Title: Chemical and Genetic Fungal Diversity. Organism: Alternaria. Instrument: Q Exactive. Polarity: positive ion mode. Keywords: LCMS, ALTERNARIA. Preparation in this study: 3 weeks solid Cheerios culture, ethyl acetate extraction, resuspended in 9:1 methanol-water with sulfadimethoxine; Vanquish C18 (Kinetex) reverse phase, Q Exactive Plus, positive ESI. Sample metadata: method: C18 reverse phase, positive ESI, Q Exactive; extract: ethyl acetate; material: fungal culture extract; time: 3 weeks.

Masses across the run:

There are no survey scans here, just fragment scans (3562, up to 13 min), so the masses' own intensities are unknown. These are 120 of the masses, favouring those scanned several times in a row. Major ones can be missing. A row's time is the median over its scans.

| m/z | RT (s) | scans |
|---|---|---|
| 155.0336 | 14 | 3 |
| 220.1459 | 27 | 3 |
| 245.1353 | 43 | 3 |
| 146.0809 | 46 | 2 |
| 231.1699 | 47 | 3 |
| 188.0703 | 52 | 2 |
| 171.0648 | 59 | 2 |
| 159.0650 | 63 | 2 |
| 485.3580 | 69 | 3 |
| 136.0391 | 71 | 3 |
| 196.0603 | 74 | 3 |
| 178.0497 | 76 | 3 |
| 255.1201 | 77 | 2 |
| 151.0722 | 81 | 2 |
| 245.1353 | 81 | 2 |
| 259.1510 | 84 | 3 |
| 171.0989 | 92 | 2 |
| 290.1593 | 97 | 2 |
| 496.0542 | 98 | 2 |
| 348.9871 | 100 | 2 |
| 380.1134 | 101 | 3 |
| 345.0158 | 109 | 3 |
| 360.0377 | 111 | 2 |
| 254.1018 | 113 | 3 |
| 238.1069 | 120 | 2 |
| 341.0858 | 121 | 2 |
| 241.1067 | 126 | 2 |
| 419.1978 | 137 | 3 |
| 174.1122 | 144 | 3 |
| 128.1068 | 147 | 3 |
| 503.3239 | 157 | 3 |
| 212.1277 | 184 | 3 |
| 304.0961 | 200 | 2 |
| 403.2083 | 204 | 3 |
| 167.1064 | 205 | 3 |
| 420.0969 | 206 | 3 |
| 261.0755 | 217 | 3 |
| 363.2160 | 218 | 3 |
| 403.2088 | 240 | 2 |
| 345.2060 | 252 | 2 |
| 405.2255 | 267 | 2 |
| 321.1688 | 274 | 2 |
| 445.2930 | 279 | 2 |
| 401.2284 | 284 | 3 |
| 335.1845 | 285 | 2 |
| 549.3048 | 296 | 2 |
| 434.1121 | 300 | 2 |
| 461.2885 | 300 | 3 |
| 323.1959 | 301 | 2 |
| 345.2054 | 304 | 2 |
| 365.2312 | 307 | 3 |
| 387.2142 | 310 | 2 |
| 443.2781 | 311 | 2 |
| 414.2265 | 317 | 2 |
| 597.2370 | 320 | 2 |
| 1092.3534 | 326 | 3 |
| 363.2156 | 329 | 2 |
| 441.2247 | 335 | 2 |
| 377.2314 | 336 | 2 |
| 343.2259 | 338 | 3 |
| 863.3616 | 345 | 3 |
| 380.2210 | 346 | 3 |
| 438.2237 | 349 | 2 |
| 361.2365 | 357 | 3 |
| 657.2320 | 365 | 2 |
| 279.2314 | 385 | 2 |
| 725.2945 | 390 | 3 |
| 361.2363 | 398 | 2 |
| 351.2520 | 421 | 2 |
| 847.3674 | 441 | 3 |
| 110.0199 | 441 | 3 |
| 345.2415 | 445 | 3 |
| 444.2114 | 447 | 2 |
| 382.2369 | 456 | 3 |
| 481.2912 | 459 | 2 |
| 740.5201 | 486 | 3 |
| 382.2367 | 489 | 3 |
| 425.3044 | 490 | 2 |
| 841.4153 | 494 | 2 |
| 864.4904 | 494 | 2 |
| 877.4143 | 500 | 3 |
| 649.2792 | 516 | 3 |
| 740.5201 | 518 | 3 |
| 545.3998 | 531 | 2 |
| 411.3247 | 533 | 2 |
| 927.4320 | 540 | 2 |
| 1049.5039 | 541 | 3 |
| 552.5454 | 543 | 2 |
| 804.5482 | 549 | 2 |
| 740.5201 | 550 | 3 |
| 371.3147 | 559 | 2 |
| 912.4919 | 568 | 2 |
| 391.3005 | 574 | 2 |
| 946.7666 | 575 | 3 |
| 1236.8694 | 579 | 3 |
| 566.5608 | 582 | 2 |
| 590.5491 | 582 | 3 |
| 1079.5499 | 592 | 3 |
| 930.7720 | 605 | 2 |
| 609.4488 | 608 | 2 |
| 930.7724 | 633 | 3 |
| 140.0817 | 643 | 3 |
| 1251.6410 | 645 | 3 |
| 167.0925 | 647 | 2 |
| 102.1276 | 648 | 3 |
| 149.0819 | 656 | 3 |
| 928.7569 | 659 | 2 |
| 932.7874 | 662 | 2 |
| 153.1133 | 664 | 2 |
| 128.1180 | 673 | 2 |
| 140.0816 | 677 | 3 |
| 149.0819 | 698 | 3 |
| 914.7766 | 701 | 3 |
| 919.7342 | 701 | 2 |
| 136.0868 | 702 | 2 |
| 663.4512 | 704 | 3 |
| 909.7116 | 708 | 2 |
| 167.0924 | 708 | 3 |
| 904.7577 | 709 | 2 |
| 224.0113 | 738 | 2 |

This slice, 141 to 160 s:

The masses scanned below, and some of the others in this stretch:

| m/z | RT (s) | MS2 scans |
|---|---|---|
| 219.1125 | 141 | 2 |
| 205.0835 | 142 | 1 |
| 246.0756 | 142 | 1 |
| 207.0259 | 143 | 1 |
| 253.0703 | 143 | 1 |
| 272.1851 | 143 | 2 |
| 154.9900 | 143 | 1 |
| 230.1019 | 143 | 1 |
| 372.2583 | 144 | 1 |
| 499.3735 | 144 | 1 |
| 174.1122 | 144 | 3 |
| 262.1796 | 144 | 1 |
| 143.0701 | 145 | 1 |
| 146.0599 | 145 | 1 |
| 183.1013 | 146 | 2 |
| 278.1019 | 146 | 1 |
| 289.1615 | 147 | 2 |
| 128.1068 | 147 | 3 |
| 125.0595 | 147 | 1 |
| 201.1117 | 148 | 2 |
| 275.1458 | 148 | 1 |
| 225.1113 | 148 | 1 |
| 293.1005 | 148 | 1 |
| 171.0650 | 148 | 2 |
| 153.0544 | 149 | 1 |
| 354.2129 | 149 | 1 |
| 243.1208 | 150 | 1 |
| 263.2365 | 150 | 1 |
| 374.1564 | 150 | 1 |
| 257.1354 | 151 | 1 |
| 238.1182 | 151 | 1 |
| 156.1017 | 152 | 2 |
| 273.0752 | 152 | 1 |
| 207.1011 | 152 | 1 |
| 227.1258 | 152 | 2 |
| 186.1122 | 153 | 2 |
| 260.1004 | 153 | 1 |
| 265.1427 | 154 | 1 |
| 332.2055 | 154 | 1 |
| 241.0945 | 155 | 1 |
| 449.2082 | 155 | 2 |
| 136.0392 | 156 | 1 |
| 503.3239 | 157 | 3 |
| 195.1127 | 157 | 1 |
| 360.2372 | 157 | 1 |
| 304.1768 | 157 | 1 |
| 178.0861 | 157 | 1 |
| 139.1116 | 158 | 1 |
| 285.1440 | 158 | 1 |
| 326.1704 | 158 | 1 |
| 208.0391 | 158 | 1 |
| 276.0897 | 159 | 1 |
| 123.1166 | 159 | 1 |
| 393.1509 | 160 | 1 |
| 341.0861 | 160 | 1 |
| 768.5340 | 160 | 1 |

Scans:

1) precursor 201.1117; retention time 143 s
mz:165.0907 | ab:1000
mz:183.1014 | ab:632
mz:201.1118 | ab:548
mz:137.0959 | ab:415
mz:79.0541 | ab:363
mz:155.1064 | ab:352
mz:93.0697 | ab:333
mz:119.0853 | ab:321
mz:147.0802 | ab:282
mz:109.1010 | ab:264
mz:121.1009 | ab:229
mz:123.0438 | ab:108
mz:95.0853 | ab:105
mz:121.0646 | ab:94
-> Composition C10H17O4+; not identified further.
Annotated peaks:
  79.0541: C6H7+ (loss of C4H10O4)
  93.0697: C7H9+ (loss of C3H8O4)
  95.0853: C7H11+ (loss of C3H6O4)
  109.1010: C8H13+ (loss of C2H4O4)
  119.0853: C9H11+
  121.0646: C8H9O+
  121.1009: C9H13+ (loss of CH4O4)
  123.0438: C7H7O2+
  137.0959: C9H13O+ (loss of CH2O2 + H2O)
  147.0802: C10H11O+ (loss of 3 H2O)
  155.1064: C9H15O2+ (loss of CH2O2)
  165.0907: C10H13O2+ (loss of 2 H2O)
  183.1014: C10H15O3+ (loss of H2O)
  201.1118: C10H17O4+ (precursor)

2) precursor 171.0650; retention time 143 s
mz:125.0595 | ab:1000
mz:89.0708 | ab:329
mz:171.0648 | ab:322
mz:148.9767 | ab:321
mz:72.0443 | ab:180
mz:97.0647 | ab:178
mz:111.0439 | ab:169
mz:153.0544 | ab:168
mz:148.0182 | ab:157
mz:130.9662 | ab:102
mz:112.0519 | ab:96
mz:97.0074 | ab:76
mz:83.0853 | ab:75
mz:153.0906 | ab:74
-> Ion C8H11O4+, likely [M+H]+ of C8H10O4; structure open.
Annotated peaks:
  83.0853: C6H11+ (loss of C2O4)
  97.0647: C6H9O+ (loss of C2H2O3)
  111.0439: C6H7O2+ (loss of C2H4O2)
  125.0595: C7H9O2+ (loss of CH2O2)
  153.0544: C8H9O3+ (loss of H2O)
  171.0648: C8H11O4+ (precursor)
Possible structures for C8H10O4 [M+H]+ (probability):
  Penicillic acid, C=C(C)C(=O)C(=CC(=O)O)OC, p=15%
  5-hydroxy-4-methoxy-5-prop-1-en-2-ylfuran-2-one, C=C(C)C1(O)OC(=O)C=C1OC, p=6%
  something else, p=79%

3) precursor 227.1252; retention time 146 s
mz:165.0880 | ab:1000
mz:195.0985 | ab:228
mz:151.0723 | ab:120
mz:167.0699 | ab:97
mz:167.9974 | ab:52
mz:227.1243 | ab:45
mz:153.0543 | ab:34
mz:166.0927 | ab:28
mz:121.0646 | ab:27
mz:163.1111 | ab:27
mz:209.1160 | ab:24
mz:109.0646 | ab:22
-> Tentative composition C10H20NaO4+. This spectrum alone may not be enough to confirm it.
Annotated peaks:
  151.0723: C7H12NaO2+ (loss of C3H8O2)
  165.0880: C8H14NaO2+ (loss of C2H6O2)
  195.0985: C9H16NaO3+ (loss of CH4O)
  227.1243: C10H20NaO4+ (precursor)

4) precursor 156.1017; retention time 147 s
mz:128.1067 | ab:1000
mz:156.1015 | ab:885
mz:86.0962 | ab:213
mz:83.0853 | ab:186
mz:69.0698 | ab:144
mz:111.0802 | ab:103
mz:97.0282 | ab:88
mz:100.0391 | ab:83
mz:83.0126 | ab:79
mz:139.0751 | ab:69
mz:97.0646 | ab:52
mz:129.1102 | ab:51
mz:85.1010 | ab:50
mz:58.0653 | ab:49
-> Ion C8H14NO2+, likely [M+H]+ of C8H13NO2; structure open.
Annotated peaks:
  58.0653: C3H8N+ (loss of C5H6O2)
  69.0698: C5H9+ (loss of C3H5NO2)
  83.0126: C4H3O2+ (loss of C4H11N)
  83.0853: C6H11+ (loss of C2H3NO2)
  85.1010: C6H13+ (loss of C2HNO2)
  86.0962: C5H12N+ (loss of C3H2O2)
  97.0282: C5H5O2+ (loss of C3H9N)
  97.0646: C6H9O+ (loss of C2H5NO)
  100.0391: C4H6NO2+ (loss of C4H8)
  111.0802: C7H11O+ (loss of CH3NO)
  128.1067: C7H14NO+ (loss of CO)
  139.0751: C8H11O2+ (loss of NH3)
  156.1015: C8H14NO2+ (precursor)
Possible structures for C8H13NO2 [M+H]+ (probability):
  Bemegride, CCC1(C)CC(=O)NC(=O)C1, p=9%
  3-hydroxy-2-(2-methylpropyl)-1,2-dihydropyrrol-5-one, CC(C)CC1NC(=O)C=C1O, p=9%
  3-butan-2-ylpyrrolidine-2,5-dione, CCC(C)C1CC(=O)NC1=O, p=9%
  something else, p=73%

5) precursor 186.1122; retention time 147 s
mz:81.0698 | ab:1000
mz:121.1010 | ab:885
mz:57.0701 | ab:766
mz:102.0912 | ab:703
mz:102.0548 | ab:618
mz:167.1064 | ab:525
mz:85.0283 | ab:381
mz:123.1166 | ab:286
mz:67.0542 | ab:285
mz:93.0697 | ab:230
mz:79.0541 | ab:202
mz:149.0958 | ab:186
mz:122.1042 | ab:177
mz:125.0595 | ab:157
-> Ion C9H16NO3+, likely [M+H]+ of C9H15NO3; structure open. This scan alone may not settle the call.
Annotated peaks:
  57.0701: C4H9+ (loss of C5H7NO3)
  67.0542: C5H7+ (loss of C4H9NO3)
  79.0541: C6H7+ (loss of C3H9NO3)
  81.0698: C6H9+ (loss of C3H7NO3)
  85.0283: C4H5O2+ (loss of C5H11NO)
  93.0697: C7H9+ (loss of C2H7NO3)
  102.0548: C4H8NO2+ (loss of C5H8O)
  102.0912: C5H12NO+ (loss of C4H4O2)
  125.0595: C7H9O2+ (loss of C2H7NO)
Possible structures for C9H15NO3 [M+H]+ (probability):
  CC(=O)CC(=O)NC(=O)CC(C)C (in silico), p=6%
  2-methyl-N-(3-oxobutanoyl)butanamide, CCC(C)C(=O)NC(=O)CC(C)=O, p=5%
  N-(3-oxobutanoyl)pentanamide, CCCCC(=O)NC(=O)CC(C)=O, p=4%
  something else, p=85%

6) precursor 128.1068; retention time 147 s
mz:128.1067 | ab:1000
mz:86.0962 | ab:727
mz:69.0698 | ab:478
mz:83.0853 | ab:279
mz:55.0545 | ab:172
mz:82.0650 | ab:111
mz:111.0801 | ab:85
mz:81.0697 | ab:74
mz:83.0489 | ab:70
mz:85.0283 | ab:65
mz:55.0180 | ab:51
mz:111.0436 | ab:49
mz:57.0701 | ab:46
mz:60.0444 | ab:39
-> Composition C7H14NO+; not identified further.
Annotated peaks:
  55.0180: C3H3O+ (loss of C4H11N)
  55.0545: C4H7+ (loss of C3H7NO)
  57.0701: C4H9+ (loss of C3H5NO)
  60.0444: C2H6NO+ (loss of C5H8)
  69.0698: C5H9+ (loss of C2H5NO)
  81.0697: C6H9+ (loss of CH5NO)
  82.0650: C5H8N+ (loss of C2H6O)
  83.0489: C5H7O+ (loss of C2H7N)
  83.0853: C6H11+ (loss of CH3NO)
  86.0962: C5H12N+ (loss of C2H2O)
  111.0801: C7H11O+ (loss of NH3)
  128.1067: C7H14NO+ (precursor)
Possible structures (probability):
  3-Amino-5-methylhexanoic acid, CC(C)CC(N)CC(=O)O as [M+H-H2O]+, p=24%
  4-butylazetidin-2-one, CCCCC1CC(=O)N1 as [M+H]+, p=5%
  3-Amino-4-methylhexanoic acid, CCC(C)C(N)CC(=O)O as [M+H-H2O]+, p=4%
  4-(2-methylpropyl)azetidin-2-one, CC(C)CC1CC(=O)N1 as [M+H]+, p=3%
  something else, p=64%

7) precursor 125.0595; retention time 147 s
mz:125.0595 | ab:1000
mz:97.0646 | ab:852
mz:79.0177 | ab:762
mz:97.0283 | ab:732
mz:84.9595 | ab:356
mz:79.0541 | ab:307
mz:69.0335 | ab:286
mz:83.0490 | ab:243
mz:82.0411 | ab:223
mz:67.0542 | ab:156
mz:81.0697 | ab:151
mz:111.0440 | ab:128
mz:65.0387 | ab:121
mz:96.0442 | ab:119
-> Composition C7H9O2+; not identified further.
Annotated peaks:
  65.0387: C5H5+ (loss of C2H4O2)
  67.0542: C5H7+ (loss of C2H2O2)
  69.0335: C4H5O+ (loss of C3H4O)
  79.0177: C5H3O+ (loss of C2H6O)
  79.0541: C6H7+ (loss of CH2O2)
  81.0697: C6H9+ (loss of CO2)
  83.0490: C5H7O+ (loss of C2H2O)
  97.0283: C5H5O2+ (loss of C2H4)
  97.0646: C6H9O+ (loss of CO)
  111.0440: C6H7O2+ (loss of CH2)
  125.0595: C7H9O2+ (precursor)

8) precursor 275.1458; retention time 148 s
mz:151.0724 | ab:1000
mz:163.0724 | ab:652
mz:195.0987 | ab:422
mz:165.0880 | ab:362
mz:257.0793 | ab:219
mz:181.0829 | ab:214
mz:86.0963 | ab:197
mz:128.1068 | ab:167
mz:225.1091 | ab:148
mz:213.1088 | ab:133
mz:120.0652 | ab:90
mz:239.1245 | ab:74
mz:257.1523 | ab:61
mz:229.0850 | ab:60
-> Tentative composition C9H19N6O4+.
Annotated peaks:
  86.0963: C5H12N+ (loss of C4H7N5O4)
  120.0652: C4H10NO3+ (loss of C5H9N5O)
  163.0724: C6H7N6+
  165.0880: C6H9N6+
  181.0829: C6H9N6O+
  195.0987: C7H11N6O+
  213.1088: C7H13N6O2+ (loss of C2H6O2)
  225.1091: C8H13N6O2+
  239.1245: C9H15N6O2+ (loss of 2 H2O)
Possible structures for C9H18N6O4 [M+H]+ (probability):
  COCN(CO)c1nc(N)nc(N(CO)COC)n1 (in silico), p=9%
  COCN(COC)c1nc(N)nc(N(CO)CO)n1, p=7%
  COCNc1nc(NCOC)nc(N(CO)CO)n1, p=4%
  something else, p=80%

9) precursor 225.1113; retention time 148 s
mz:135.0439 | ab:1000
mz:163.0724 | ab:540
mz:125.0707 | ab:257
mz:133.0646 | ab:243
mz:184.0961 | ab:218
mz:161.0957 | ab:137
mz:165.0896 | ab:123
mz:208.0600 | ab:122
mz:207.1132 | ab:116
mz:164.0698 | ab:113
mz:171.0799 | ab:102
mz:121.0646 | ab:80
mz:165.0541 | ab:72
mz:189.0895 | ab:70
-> Composition C12H17O4+; not identified further. This scan alone may not settle the call.

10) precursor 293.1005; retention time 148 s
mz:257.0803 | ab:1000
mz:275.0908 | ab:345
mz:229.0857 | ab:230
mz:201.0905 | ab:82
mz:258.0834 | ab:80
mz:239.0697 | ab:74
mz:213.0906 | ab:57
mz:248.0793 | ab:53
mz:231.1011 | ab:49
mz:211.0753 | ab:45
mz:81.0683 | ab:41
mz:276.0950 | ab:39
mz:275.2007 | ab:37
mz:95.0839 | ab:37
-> C15H16O6, [M+H]+: Altenuene or an isomer (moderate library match). COc1cc(O)c2c(c1)C1=CC(O)C(O)CC1(C)OC2=O.
Annotated peaks:
  201.0905: C13H13O2+ (loss of C2H4O4)
  211.0753: C14H11O2+
  213.0906: C14H13O2+ (loss of CH4O4)
  229.0857: C14H13O3+ (loss of CH2O2 + H2O)
  231.1011: C14H15O3+ (loss of CH2O3)
  239.0697: C15H11O3+ (loss of 3 H2O)
  257.0803: C15H13O4+ (loss of 2 H2O)
  275.0908: C15H15O5+ (loss of H2O)

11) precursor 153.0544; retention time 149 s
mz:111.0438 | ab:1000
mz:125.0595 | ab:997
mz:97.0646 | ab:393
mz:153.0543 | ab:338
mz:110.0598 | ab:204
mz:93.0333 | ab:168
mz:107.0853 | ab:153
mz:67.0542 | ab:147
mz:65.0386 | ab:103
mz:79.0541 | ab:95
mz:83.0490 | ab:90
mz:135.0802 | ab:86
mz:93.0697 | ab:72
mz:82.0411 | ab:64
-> Elutes with scan 2, and the two masses fit one molecule, C8H10O4, as [M+H]+ there and [M+H-H2O]+ here. The ion is then C8H9O3+.
Annotated peaks:
  65.0386: C5H5+ (loss of C3H4O3)
  67.0542: C5H7+ (loss of C3H2O3)
  79.0541: C6H7+ (loss of C2H2O3)
  83.0490: C5H7O+ (loss of C3H2O2)
  93.0333: C6H5O+ (loss of C2H4O2)
  97.0646: C6H9O+ (loss of C2O2)
  111.0438: C6H7O2+ (loss of C2H2O)
  125.0595: C7H9O2+ (loss of CO)
  153.0543: C8H9O3+ (precursor)

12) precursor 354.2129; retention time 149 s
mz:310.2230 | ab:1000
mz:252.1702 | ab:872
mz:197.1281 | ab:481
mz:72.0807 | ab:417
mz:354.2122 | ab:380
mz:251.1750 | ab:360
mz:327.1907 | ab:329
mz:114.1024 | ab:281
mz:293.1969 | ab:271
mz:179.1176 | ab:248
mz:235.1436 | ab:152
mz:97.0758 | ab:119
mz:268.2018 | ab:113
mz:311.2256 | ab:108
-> Tentative composition C16H28N5O4+.
Annotated peaks:
  72.0807: C4H10N+
  97.0758: C5H9N2+
  114.1024: C5H12N3+
  179.1176: C10H15N2O+ (loss of C6H13N3O3)
  197.1281: C10H17N2O2+ (loss of C6H11N3O2)
  235.1436: C13H19N2O2+ (loss of C3H9N3O2)
  251.1750: C14H23N2O2+ (loss of C2H5N3O2)
  252.1702: C13H22N3O2+ (loss of C3H6N2O2)
  268.2018: C14H26N3O2+ (loss of C2H2N2O2)
  293.1969: C15H25N4O2+ (loss of CH3NO2)
  310.2230: C15H28N5O2+ (loss of CO2)
  354.2122: C16H28N5O4+ (precursor)

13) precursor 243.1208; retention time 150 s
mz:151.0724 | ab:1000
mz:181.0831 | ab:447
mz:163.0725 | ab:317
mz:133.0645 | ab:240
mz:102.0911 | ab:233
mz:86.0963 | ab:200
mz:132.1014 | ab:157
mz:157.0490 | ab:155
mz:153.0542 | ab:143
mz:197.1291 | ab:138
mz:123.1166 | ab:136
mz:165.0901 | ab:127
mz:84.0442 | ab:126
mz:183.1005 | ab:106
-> Precursor loses C2H4O2 to 183.1005. By mass alone: 153.0542 C8H9O3+, 132.1014 C6H14NO2+, 123.1166 C9H15+, 102.0911 C5H12NO+, 86.0963 C5H12N+, 84.0442 C4H6NO+. Possible markers: 86.0963 (leucine or isoleucine immonium).

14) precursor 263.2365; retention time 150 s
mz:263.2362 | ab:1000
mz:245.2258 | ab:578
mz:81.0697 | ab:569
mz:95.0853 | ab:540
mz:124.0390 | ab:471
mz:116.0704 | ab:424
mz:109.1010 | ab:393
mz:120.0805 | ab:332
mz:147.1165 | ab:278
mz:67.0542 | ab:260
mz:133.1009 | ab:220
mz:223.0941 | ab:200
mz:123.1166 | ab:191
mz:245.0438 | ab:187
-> Precursor loses H2O to 245.2258. By mass alone: 147.1165 C11H15+, 133.1009 C10H13+, 123.1166 C9H15+, 109.1010 C8H13+, 95.0853 C7H11+, 81.0697 C6H9+, 67.0542 C5H7+.

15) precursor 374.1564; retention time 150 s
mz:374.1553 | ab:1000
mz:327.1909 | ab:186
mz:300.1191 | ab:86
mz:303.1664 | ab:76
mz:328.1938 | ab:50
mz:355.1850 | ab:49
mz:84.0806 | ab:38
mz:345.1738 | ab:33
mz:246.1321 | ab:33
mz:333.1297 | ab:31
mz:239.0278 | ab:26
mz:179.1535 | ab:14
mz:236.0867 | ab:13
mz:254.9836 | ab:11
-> Tentative composition C18H25NNaO6+. This scan alone may not settle the call.

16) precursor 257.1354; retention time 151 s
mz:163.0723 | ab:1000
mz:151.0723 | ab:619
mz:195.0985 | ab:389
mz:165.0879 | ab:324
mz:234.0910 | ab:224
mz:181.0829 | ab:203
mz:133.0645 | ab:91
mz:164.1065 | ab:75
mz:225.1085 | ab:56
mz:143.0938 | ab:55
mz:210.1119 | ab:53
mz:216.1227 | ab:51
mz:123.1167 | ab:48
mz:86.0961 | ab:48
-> By mass alone: 164.1065 C10H14NO+.

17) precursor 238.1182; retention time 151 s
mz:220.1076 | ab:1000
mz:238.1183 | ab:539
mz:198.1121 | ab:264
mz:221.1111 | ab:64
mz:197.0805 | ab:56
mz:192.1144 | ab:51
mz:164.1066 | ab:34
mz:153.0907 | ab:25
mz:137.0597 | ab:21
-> Tentative composition C11H16N3O3+. This scan alone may not settle the call.
Annotated peaks:
  198.1121: C10H16NO3+ (loss of CN2)
  220.1076: C11H14N3O2+ (loss of H2O)
  238.1183: C11H16N3O3+ (precursor)

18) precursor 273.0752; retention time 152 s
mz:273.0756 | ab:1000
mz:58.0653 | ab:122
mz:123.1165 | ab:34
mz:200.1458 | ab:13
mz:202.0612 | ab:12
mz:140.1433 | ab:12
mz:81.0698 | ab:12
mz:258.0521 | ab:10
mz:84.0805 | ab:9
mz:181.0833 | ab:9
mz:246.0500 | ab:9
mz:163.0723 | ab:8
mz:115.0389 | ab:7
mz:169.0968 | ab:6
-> Tentative composition C15H13O5+.

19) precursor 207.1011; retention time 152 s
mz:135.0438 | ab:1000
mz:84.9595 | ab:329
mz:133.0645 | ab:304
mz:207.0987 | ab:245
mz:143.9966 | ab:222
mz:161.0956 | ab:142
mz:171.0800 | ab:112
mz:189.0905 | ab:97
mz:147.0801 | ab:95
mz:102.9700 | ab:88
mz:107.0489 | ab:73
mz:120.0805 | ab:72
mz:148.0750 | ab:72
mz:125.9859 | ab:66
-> Composition C12H15O3+; not identified further.
Annotated peaks:
  107.0489: C7H7O+ (loss of C5H8O2)
  133.0645: C9H9O+ (loss of C3H6O2)
  135.0438: C8H7O2+ (loss of C4H8O)
  147.0801: C10H11O+ (loss of C2H4O2)
  161.0956: C11H13O+ (loss of CH2O2)
  171.0800: C12H11O+ (loss of 2 H2O)
  189.0905: C12H13O2+ (loss of H2O)

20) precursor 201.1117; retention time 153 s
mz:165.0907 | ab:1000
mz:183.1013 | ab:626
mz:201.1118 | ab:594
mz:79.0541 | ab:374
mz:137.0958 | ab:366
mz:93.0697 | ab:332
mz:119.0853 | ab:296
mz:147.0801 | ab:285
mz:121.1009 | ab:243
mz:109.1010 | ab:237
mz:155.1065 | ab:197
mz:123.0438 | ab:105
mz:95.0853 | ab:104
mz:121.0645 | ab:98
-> Composition C10H17O4+; not identified further.
Annotated peaks:
  79.0541: C6H7+ (loss of C4H10O4)
  93.0697: C7H9+ (loss of C3H8O4)
  95.0853: C7H11+ (loss of C3H6O4)
  109.1010: C8H13+ (loss of C2H4O4)
  119.0853: C9H11+
  121.0645: C8H9O+
  121.1009: C9H13+ (loss of CH4O4)
  123.0438: C7H7O2+
  137.0958: C9H13O+ (loss of CH2O2 + H2O)
  147.0801: C10H11O+ (loss of 3 H2O)
  155.1065: C9H15O2+ (loss of CH2O2)
  165.0907: C10H13O2+ (loss of 2 H2O)
  183.1013: C10H15O3+ (loss of H2O)
  201.1118: C10H17O4+ (precursor)

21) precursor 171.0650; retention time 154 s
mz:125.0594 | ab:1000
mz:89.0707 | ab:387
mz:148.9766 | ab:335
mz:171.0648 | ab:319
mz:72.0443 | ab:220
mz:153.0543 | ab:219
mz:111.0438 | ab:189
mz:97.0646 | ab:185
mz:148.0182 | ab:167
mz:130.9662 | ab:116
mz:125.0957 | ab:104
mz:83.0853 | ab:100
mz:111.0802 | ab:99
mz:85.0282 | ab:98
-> Ion C8H11O4+, likely [M+H]+ of C8H10O4; structure open.
Annotated peaks:
  83.0853: C6H11+ (loss of C2O4)
  85.0282: C4H5O2+ (loss of C4H6O2)
  97.0646: C6H9O+ (loss of C2H2O3)
  111.0438: C6H7O2+ (loss of C2H4O2)
  125.0594: C7H9O2+ (loss of CH2O2)
  153.0543: C8H9O3+ (loss of H2O)
  171.0648: C8H11O4+ (precursor)
Possible structures for C8H10O4 [M+H]+ (probability):
  Penicillic acid, C=C(C)C(=O)C(=CC(=O)O)OC, p=15%
  5-hydroxy-4-methoxy-5-prop-1-en-2-ylfuran-2-one, C=C(C)C1(O)OC(=O)C=C1OC, p=6%
  something else, p=79%

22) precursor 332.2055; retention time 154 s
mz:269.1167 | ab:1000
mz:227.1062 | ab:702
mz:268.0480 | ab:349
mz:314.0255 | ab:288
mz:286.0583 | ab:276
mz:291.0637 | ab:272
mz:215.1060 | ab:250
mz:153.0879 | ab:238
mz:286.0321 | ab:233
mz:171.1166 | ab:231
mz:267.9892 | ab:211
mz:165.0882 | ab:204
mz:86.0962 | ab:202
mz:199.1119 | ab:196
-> Likely calcium adduct ion: CaC11H33N4O3Na+.

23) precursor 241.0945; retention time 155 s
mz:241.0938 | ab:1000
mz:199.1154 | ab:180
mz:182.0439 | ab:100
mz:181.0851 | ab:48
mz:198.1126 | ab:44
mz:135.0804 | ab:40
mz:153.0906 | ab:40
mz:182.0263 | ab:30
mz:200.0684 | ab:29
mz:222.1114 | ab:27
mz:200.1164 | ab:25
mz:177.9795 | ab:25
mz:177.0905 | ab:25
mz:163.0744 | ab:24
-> Composition C12H14N2NaO2+; not identified further. Another ion of the same compound would help confirm this.

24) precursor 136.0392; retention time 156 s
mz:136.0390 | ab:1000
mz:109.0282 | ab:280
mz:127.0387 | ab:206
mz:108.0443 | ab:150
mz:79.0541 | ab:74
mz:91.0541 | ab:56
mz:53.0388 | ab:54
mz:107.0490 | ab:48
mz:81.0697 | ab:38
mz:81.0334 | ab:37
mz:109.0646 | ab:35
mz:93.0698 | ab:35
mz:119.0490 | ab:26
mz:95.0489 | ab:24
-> Composition C7H6NO2+; not identified further.
Annotated peaks:
  53.0388: C4H5+ (loss of C3HNO2)
  81.0334: C5H5O+ (loss of C2HNO)
  108.0443: C6H6NO+ (loss of CO)
  109.0282: C6H5O2+ (loss of HCN)
  136.0390: C7H6NO2+ (precursor)

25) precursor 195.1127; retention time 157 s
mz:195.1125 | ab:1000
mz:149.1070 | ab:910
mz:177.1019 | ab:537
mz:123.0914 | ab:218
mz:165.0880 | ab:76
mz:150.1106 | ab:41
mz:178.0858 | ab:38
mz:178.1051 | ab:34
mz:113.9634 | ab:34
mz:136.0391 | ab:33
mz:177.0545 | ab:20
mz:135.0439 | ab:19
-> Composition C10H15N2O2+; not identified further.
Annotated peaks:
  123.0914: C7H11N2+ (loss of C3H4O2)
  149.1070: C9H13N2+ (loss of CH2O2)
  177.1019: C10H13N2O+ (loss of H2O)
  178.0858: C10H12NO2+ (loss of NH3)
  195.1125: C10H15N2O2+ (precursor)
Possible structures for C10H14N2O2 [M+H]+ (probability):
  3-ethyl-4-(1H-imidazol-5-ylmethyl)oxolan-2-one, CCC1C(=O)OCC1Cc1cnc[nH]1, p=11%
  Laccarin, CC(O)=C1C(O)=NC2C1=NCCC2C, p=7%
  3-(4,5,6,7-tetrahydro-1H-benzimidazol-2-yl)propanoic acid, O=C(O)CCc1nc2c([nH]1)CCCC2, p=4%
  something else, p=78%

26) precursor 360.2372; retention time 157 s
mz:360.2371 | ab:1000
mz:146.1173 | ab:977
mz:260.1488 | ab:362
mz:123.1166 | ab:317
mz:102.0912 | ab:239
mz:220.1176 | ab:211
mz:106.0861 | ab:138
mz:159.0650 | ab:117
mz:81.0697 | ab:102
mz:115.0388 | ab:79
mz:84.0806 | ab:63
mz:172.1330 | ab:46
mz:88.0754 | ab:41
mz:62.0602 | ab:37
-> Ion C18H34NO6+, likely [M+H]+ of C18H33NO6; structure open.
Annotated peaks:
  81.0697: C6H9+
  84.0806: C5H10N+
  88.0754: C4H10NO+
  102.0912: C5H12NO+
  106.0861: C4H12NO2+
  115.0388: C5H7O3+
  123.1166: C9H15+
  146.1173: C7H16NO2+
  159.0650: C7H11O4+
  172.1330: C9H18NO2+ (loss of C9H16O4)
  220.1176: C9H18NO5+ (loss of C9H16O)
  260.1488: C12H22NO5+ (loss of C6H12O)
  360.2371: C18H34NO6+ (precursor)
Possible structures for C18H33NO6 [M+H]+ (probability):
  COC(=O)CCC(=O)OC1CC(C)(C)N(OCC(C)(C)O)C(C)(C)C1, p=4%
  CC(C)(O)CON1C(C)(C)CC(OC(=O)CCCC(=O)O)CC1(C)C, p=3%
  CC1(C)CC(O)CC(C)(C)N1CCOCCOC(=O)CCCC(=O)O (in silico), p=3%
  something else, p=90%

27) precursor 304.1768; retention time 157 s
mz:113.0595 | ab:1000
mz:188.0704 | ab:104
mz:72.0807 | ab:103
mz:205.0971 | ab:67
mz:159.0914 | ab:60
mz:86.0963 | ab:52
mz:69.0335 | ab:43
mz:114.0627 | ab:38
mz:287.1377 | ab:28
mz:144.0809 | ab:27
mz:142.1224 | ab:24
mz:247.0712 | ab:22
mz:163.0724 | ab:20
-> By mass alone: 159.0914 C10H11N2+, 113.0595 C6H9O2+, 86.0963 C5H12N+, 72.0807 C4H10N+.

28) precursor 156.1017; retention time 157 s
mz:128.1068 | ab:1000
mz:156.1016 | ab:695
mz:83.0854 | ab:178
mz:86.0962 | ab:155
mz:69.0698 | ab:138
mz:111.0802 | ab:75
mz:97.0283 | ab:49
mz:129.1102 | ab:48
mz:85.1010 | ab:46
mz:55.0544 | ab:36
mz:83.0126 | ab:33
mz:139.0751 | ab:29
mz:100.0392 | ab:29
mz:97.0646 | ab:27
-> Composition C8H14NO2+; not identified further.
Annotated peaks:
  69.0698: C5H9+ (loss of C3H5NO2)
  83.0854: C6H11+ (loss of C2H3NO2)
  85.1010: C6H13+ (loss of C2HNO2)
  86.0962: C5H12N+ (loss of C3H2O2)
  97.0283: C5H5O2+ (loss of C3H9N)
  111.0802: C7H11O+ (loss of CH3NO)
  128.1068: C7H14NO+ (loss of CO)
  156.1016: C8H14NO2+ (precursor)

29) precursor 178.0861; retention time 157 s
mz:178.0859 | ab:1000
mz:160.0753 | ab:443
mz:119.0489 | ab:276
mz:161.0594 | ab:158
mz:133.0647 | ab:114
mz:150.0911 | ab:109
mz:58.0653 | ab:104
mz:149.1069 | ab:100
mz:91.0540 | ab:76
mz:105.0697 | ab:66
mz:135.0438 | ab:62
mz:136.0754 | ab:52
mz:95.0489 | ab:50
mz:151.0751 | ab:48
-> Composition C10H12NO2+; not identified further.
Annotated peaks:
  58.0653: C3H8N+ (loss of C7H4O2)
  91.0540: C7H7+ (loss of C3H5NO2)
  95.0489: C6H7O+ (loss of C4H5NO)
  105.0697: C8H9+ (loss of C2H3NO2)
  119.0489: C8H7O+ (loss of C2H5NO)
  133.0647: C9H9O+ (loss of CH3NO)
  135.0438: C8H7O2+ (loss of C2H5N)
  136.0754: C8H10NO+ (loss of C2H2O)
  150.0911: C9H12NO+ (loss of CO)
  151.0751: C9H11O2+ (loss of HCN)
  160.0753: C10H10NO+ (loss of H2O)
  161.0594: C10H9O2+ (loss of NH3)
  178.0859: C10H12NO2+ (precursor)

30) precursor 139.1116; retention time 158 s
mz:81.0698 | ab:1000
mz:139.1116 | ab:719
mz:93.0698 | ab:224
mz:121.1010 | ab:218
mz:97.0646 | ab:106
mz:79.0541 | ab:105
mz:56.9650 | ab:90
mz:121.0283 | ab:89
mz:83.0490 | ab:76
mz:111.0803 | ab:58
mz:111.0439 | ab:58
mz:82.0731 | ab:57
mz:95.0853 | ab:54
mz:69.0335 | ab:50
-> Composition C9H15O+; not identified further.
Annotated peaks:
  69.0335: C4H5O+ (loss of C5H10)
  79.0541: C6H7+ (loss of C3H8O)
  81.0698: C6H9+ (loss of C3H6O)
  83.0490: C5H7O+ (loss of C4H8)
  93.0698: C7H9+ (loss of C2H6O)
  95.0853: C7H11+ (loss of C2H4O)
  97.0646: C6H9O+ (loss of C3H6)
  111.0803: C7H11O+ (loss of C2H4)
  121.1010: C9H13+ (loss of H2O)
  139.1116: C9H15O+ (precursor)

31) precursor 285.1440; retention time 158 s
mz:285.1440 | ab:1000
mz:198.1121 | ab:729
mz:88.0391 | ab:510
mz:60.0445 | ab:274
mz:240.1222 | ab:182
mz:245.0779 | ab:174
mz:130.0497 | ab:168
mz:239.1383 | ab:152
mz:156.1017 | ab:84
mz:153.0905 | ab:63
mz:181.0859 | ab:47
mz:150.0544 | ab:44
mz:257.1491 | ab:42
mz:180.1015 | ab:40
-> Composition C13H21N2O5+; not identified further. Likely class: Carboxylic acids and derivatives.
Annotated peaks:
  60.0445: C2H6NO+
  88.0391: C3H6NO2+ (loss of C10H15NO3)
  130.0497: C5H8NO3+ (loss of C8H13NO2)
  150.0544: C8H8NO2+ (loss of C5H13NO3)
  153.0905: C9H13O2+ (loss of C4H8N2O3)
  156.1017: C8H14NO2+ (loss of C5H7NO3)
  180.1015: C10H14NO2+ (loss of C3H7NO3)
  181.0859: C10H13O3+ (loss of C3H8N2O2)
  198.1121: C10H16NO3+ (loss of C3H5NO2)
  239.1383: C12H19N2O3+ (loss of CH2O2)
  240.1222: C12H18NO4+ (loss of CH3NO)
  257.1491: C12H21N2O4+ (loss of CO)
  285.1440: C13H21N2O5+ (precursor)

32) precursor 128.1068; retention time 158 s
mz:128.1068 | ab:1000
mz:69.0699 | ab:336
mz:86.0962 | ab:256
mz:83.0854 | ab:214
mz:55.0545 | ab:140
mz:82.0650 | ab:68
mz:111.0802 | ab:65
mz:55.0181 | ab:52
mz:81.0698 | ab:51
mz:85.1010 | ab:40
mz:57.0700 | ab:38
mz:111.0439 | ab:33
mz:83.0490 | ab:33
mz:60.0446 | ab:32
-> Composition C7H14NO+; not identified further.
Annotated peaks:
  55.0181: C3H3O+ (loss of C4H11N)
  55.0545: C4H7+ (loss of C3H7NO)
  57.0700: C4H9+ (loss of C3H5NO)
  60.0446: C2H6NO+ (loss of C5H8)
  69.0699: C5H9+ (loss of C2H5NO)
  81.0698: C6H9+ (loss of CH5NO)
  82.0650: C5H8N+ (loss of C2H6O)
  83.0490: C5H7O+ (loss of C2H7N)
  83.0854: C6H11+ (loss of CH3NO)
  85.1010: C6H13+ (loss of HNCO)
  86.0962: C5H12N+ (loss of C2H2O)
  111.0802: C7H11O+ (loss of NH3)
  128.1068: C7H14NO+ (precursor)

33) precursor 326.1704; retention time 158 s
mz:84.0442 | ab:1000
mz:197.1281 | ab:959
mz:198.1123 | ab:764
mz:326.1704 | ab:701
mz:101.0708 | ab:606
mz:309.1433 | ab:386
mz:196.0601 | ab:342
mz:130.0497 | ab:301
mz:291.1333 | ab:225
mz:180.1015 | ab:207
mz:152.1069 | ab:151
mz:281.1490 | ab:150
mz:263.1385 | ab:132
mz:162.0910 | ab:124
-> Composition C15H24N3O5+; not identified further. Likely class: Carboxylic acids and derivatives.
Annotated peaks:
  84.0442: C4H6NO+
  101.0708: C4H9N2O+
  130.0497: C5H8NO3+ (loss of C10H16N2O2)
  152.1069: C9H14NO+ (loss of C6H10N2O4)
  162.0910: C10H12NO+ (loss of C5H12N2O4)
  180.1015: C10H14NO2+ (loss of C5H10N2O3)
  196.0601: C9H10NO4+ (loss of C6H14N2O)
  197.1281: C10H17N2O2+ (loss of C5H7NO3)
  198.1123: C10H16NO3+ (loss of C5H8N2O2)
  263.1385: C14H19N2O3+ (loss of CH5NO2)
  281.1490: C14H21N2O4+ (loss of CH3NO)
  291.1333: C15H19N2O4+ (loss of H2O + NH3)
  309.1433: C15H21N2O5+ (loss of NH3)
  326.1704: C15H24N3O5+ (precursor)

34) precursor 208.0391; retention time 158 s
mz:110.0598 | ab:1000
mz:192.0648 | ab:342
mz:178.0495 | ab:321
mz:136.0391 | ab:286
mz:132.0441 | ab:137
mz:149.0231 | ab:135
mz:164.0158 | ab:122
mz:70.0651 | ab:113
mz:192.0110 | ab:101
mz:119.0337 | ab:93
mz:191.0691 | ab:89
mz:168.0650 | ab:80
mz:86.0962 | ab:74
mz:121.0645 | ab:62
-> Likely calcium adduct ion: CaC7H10N3O2+. This scan alone may not settle the call.

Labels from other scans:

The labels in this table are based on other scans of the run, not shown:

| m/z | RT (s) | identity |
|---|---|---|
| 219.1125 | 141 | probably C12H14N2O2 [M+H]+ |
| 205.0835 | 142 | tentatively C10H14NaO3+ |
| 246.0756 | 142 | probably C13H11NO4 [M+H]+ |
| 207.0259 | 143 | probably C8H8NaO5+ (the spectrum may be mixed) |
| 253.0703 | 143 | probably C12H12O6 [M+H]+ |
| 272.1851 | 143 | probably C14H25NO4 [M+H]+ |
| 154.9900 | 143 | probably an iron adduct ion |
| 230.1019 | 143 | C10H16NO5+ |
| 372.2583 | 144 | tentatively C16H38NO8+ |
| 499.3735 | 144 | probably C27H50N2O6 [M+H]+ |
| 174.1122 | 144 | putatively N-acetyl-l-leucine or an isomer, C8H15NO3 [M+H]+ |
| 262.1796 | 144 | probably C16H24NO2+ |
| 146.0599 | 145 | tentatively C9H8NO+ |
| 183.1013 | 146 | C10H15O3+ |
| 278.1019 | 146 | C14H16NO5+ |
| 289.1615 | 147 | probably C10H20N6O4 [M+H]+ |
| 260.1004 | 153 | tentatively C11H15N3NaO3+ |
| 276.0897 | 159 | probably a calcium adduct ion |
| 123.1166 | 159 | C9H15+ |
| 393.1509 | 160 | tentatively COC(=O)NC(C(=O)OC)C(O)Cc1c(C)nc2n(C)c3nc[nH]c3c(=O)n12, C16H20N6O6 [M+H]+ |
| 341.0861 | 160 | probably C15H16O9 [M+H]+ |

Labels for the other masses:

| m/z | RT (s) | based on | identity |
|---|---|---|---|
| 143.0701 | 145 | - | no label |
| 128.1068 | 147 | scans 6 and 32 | C7H14NO+ |
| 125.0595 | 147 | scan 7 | C7H9O2+ |
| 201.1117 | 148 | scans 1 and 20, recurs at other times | C10H17O4+ (perhaps background, or a peak's tail) |
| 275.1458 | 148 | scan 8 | tentatively C9H19N6O4+ |
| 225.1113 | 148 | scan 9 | probably C12H17O4+ |
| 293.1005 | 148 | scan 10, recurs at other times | tentatively Altenuene or an isomer, C15H16O6 [M+H]+ (perhaps background, or a peak's tail) |
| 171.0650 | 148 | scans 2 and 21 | probably C8H10O4 [M+H]+ |
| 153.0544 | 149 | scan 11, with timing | probably [M+H-H2O]+ of the molecule that gives 171.0650 (C8H10O4) |
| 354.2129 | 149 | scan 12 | tentatively C16H28N5O4+ |
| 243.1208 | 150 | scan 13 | no label |
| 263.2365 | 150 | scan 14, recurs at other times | no label (perhaps background, or a peak's tail) |
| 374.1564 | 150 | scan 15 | tentatively C18H25NNaO6+ |
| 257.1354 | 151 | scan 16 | no label |
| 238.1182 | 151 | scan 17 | tentatively C11H16N3O3+ |
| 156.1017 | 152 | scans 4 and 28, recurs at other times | probably C8H13NO2 [M+H]+ (perhaps background, or a peak's tail) |
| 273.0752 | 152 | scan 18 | tentatively C15H13O5+ |
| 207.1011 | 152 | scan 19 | C12H15O3+ |
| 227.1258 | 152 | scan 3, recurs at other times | tentatively C10H20NaO4+ (perhaps background, or a peak's tail) |
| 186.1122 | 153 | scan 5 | probably C9H15NO3 [M+H]+ |
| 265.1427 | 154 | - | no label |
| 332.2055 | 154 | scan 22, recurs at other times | probably a calcium adduct ion (perhaps background, or a peak's tail) |
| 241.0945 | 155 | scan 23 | probably C12H14N2NaO2+ |
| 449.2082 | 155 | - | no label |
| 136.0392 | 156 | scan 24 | C7H6NO2+ |
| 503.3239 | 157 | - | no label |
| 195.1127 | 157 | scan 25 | C10H15N2O2+ |
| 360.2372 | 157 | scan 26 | probably C18H33NO6 [M+H]+ |
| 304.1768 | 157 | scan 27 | no label |
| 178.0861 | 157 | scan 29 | C10H12NO2+ |
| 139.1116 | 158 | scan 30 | C9H15O+ |
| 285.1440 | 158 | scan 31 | C13H21N2O5+ |
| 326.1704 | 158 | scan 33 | C15H24N3O5+ |
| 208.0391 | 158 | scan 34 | probably a calcium adduct ion |
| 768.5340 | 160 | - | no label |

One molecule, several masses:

- At 148 s, 2 masses probably come from one molecule, C8H10O4: 171.0650 [M+H]+ and 153.0544 [M+H-H2O]+.